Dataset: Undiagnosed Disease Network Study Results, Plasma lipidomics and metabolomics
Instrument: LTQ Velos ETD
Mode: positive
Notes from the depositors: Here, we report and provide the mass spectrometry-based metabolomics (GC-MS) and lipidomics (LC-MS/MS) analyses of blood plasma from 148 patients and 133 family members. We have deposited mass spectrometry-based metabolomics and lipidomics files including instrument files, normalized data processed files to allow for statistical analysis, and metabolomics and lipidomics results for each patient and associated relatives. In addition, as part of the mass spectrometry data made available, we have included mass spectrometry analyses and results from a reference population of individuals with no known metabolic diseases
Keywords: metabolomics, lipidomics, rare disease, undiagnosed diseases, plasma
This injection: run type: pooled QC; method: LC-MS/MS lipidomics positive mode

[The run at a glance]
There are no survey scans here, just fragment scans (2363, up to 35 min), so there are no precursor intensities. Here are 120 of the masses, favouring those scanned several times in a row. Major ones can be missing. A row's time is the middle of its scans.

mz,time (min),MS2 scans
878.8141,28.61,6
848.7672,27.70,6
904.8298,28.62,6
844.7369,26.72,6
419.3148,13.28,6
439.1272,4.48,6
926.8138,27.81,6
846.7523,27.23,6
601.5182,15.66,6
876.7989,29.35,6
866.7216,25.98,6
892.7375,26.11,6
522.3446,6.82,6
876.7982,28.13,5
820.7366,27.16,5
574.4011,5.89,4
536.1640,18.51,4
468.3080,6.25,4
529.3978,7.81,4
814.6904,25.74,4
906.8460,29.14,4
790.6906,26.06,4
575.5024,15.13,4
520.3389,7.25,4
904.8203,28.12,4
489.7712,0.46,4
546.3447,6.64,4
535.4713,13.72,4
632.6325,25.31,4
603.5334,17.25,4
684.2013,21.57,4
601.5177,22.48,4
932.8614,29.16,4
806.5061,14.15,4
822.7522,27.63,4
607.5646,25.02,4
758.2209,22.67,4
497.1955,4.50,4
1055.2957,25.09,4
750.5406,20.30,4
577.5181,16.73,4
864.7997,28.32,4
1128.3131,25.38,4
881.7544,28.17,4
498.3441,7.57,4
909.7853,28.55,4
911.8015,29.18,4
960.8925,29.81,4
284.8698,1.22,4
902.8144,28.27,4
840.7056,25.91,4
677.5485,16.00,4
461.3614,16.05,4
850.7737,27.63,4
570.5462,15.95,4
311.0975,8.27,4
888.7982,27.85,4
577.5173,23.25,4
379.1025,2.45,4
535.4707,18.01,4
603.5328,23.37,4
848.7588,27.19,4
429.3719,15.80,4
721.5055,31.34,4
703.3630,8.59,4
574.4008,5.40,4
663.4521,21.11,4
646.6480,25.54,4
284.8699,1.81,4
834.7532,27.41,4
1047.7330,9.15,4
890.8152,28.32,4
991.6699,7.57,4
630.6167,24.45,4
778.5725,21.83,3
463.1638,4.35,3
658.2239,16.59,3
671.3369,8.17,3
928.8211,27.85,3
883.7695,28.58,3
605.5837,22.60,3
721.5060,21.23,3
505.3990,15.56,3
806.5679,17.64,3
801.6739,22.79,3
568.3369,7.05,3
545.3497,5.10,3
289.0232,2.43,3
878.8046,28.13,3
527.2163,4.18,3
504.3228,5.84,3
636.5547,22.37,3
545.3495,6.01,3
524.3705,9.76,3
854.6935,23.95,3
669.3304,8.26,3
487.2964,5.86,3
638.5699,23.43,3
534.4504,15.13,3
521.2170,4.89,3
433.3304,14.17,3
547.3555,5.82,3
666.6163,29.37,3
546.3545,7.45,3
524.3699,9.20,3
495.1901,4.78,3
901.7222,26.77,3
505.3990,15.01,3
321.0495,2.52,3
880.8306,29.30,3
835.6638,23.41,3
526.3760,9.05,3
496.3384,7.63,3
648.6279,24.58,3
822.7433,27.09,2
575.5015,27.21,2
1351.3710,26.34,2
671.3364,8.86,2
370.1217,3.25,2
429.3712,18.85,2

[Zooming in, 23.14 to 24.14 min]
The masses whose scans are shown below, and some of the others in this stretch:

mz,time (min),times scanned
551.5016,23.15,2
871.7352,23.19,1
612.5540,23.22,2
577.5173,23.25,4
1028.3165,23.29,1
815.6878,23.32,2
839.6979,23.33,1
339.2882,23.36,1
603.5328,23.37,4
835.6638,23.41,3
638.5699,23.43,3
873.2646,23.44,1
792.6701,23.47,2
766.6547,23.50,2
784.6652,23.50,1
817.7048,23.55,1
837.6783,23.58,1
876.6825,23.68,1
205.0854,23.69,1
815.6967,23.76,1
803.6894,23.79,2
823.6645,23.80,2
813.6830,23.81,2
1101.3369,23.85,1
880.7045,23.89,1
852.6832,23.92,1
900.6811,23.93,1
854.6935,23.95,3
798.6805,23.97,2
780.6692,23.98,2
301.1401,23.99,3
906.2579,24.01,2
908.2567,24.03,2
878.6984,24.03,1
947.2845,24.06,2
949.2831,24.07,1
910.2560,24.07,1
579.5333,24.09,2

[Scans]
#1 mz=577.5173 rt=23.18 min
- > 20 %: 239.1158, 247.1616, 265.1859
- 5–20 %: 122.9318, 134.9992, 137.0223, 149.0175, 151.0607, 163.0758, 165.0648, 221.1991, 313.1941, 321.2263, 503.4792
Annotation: Composition C37H69O4+; not identified further. A better scan would help confirm this. Some main peaks are unassigned, so the spectrum may be mixed.

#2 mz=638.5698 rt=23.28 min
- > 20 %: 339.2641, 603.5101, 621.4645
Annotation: Tentative composition C39H76NO5+. Some main peaks are unassigned, so the spectrum may be mixed.

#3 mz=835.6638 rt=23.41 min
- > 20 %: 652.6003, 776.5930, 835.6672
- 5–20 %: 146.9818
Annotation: Losses from the precursor: C3H9N to 776.5930. Likely formula C47H93N2O6P ([M+Na]+, ion C47H93N2NaO6P+).

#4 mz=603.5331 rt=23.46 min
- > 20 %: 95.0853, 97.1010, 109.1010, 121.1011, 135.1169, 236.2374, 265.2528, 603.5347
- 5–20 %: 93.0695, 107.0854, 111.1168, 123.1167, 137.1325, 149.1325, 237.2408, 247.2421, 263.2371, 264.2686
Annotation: Likely formula C39H72O5 ([M+H-H2O]+, ion C39H71O4+). Likely class: Glycerolipids.

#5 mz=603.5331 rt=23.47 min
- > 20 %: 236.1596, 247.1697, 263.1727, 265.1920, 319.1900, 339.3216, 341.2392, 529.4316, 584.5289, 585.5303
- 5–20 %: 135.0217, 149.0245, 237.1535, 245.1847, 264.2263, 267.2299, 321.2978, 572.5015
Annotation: Composition C39H71O4+; not identified further. A better scan would help confirm this. Some main peaks are unassigned, so the spectrum may be mixed.

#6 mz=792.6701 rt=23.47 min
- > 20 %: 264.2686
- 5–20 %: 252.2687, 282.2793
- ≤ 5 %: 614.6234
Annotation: Probably HexCer 42:2;O2, C48H91NO8, as [M+H-H2O]+.

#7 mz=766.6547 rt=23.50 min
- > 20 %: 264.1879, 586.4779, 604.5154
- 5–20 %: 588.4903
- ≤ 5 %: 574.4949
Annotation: Likely formula C46H89NO8 ([M+H-H2O]+, ion C46H88NO7+). A better scan would help confirm this.

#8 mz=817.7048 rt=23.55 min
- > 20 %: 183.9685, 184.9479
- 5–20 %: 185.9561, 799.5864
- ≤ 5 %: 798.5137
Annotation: Tentative composition C47H96N2O6P+. What was isolated is the M+2 isotope of that ion.

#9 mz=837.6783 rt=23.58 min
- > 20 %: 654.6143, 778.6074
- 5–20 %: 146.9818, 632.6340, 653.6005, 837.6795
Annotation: Losses from the precursor: C3H9N to 778.6074. Probably SM 42:1;O2, C47H95N2O6P, as [M+Na]+.

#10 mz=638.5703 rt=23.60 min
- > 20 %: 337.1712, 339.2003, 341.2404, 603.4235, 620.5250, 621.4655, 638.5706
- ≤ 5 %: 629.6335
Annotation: Tentative composition C39H76NO5+. A better scan would help confirm this. Some main peaks are unassigned, so the spectrum may be mixed.

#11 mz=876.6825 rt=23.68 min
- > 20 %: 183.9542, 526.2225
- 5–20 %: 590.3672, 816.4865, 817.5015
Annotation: Tentative composition C52H95NO7P+. A better scan would help confirm this.

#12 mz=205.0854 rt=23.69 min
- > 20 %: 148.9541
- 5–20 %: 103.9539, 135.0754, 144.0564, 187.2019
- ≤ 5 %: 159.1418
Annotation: Tentative composition C12H13O3+. Some main peaks are unassigned, so the spectrum may be mixed.

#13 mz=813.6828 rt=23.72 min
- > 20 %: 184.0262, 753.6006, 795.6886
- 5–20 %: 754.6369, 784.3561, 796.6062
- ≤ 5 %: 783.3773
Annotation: Tentative composition C47H94N2O6P+. A better scan would help confirm this.

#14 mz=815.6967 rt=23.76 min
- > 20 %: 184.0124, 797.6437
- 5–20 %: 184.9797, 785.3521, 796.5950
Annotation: Tentatively the lipid SM 42:1;O2 (C47H95N2O6P, [M+H]+). A better scan would help confirm this.

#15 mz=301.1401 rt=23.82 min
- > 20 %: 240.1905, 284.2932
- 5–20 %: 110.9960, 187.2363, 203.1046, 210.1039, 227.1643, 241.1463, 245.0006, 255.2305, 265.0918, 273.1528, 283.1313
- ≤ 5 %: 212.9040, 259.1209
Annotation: Composition C16H22NaO4+; not identified further. Another ion of the same compound would help confirm this.

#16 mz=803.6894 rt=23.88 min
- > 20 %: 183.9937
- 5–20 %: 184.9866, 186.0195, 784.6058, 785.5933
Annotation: Tentative composition C46H94N2O6P+. What was isolated is the M+2 isotope of that ion.

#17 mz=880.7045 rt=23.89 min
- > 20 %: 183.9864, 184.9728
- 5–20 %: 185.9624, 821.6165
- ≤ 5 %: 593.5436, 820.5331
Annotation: Tentative composition C52H97NO7P+. What was isolated is the M+2 isotope of that ion.

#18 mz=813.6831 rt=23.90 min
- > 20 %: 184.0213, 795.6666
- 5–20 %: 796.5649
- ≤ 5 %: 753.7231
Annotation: Tentative composition C47H94N2O6P+. A better scan would help confirm this. Some main peaks are unassigned, so the spectrum may be mixed.

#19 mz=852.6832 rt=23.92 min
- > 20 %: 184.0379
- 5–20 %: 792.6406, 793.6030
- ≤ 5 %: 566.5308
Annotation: Tentative composition C50H95NO7P+. A better scan would help confirm this.

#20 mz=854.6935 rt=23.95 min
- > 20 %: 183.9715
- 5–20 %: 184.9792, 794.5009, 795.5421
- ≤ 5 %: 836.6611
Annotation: Tentative composition C50H97NO7P+. A better scan would help confirm this.

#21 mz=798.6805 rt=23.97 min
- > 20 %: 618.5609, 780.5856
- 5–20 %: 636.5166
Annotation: Composition C47H92NO8+; not identified further. A better scan would help confirm this.

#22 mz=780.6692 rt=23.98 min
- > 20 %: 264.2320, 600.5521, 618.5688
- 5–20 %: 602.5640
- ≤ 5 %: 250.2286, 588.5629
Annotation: Composition C47H90NO7+; not identified further. A better scan would help confirm this.

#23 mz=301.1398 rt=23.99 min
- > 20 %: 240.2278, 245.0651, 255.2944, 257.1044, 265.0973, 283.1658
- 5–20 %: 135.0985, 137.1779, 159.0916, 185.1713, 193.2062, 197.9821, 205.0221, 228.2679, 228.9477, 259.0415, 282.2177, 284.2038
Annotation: Composition C16H22NaO4+; not identified further. Another ion of the same compound would help confirm this.

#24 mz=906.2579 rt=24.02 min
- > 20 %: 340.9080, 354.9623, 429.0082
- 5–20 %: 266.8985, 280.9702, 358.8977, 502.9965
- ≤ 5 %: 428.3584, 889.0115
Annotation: Likely siloxane background ion. A better scan would help confirm this.

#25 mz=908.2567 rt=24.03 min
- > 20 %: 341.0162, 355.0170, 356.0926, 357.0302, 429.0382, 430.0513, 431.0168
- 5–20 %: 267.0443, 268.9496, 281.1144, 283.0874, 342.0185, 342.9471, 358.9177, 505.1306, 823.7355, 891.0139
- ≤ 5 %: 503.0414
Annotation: Likely siloxane background ion. A better scan would help confirm this.

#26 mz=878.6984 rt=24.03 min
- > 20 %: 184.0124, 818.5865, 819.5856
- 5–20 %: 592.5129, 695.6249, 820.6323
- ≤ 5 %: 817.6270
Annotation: Tentative composition C52H97NO7P+. A better scan would help confirm this.

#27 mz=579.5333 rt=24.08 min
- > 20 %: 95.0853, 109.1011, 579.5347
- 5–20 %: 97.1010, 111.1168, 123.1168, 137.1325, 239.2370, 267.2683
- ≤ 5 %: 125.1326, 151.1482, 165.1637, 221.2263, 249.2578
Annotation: Tentative composition C37H71O4+.

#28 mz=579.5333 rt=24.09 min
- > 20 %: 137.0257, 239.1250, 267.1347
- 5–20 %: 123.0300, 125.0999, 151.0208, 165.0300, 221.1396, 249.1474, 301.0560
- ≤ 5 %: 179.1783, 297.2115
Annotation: Composition C37H71O4+; not identified further. A better scan would help confirm this.

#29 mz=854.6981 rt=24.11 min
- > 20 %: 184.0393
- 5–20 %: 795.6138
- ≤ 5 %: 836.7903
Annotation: Tentative composition C50H97NO7P+. A better scan would help confirm this.

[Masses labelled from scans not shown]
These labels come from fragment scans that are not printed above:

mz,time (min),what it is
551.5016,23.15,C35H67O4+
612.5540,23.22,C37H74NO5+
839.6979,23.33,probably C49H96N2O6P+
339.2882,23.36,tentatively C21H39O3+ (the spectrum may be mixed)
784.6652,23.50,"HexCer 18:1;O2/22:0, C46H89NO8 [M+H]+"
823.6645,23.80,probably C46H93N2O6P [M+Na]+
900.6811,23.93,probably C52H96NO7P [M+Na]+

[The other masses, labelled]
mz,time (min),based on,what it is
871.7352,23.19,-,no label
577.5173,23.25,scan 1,probably C37H69O4+ (the spectrum may be mixed)
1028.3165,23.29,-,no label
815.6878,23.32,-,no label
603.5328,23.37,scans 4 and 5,probably C39H72O5 [M+H-H2O]+
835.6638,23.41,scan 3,probably C47H93N2O6P [M+Na]+
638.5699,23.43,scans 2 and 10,tentatively C39H76NO5+ (the spectrum may be mixed)
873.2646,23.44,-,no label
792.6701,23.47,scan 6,"likely HexCer 42:2;O2, C48H91NO8 [M+H-H2O]+"
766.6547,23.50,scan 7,probably C46H89NO8 [M+H-H2O]+
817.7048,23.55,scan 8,perhaps an isotope peak of C47H96N2O6P+
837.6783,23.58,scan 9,"likely SM 42:1;O2, C47H95N2O6P [M+Na]+"
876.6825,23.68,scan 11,tentatively C52H95NO7P+
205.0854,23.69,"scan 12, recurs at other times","tentatively C12H13O3+ (the spectrum may be mixed) (perhaps background, or a peak's tail)"
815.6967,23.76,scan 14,"tentatively SM 42:1;O2, C47H95N2O6P [M+H]+"
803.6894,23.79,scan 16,perhaps an isotope peak of C46H94N2O6P+
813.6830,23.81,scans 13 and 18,tentatively C47H94N2O6P+
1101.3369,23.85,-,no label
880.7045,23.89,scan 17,perhaps an isotope peak of C52H97NO7P+
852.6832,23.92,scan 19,tentatively C50H95NO7P+
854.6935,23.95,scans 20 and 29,tentatively C50H97NO7P+
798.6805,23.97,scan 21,probably C47H92NO8+
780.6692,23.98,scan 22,probably C47H90NO7+
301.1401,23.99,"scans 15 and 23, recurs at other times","probably C16H22NaO4+ (perhaps background, or a peak's tail)"
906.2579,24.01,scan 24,probably a siloxane background ion
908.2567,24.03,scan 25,probably a siloxane background ion
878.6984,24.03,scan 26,tentatively C52H97NO7P+
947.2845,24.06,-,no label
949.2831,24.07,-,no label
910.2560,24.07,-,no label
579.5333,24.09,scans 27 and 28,tentatively C37H71O4+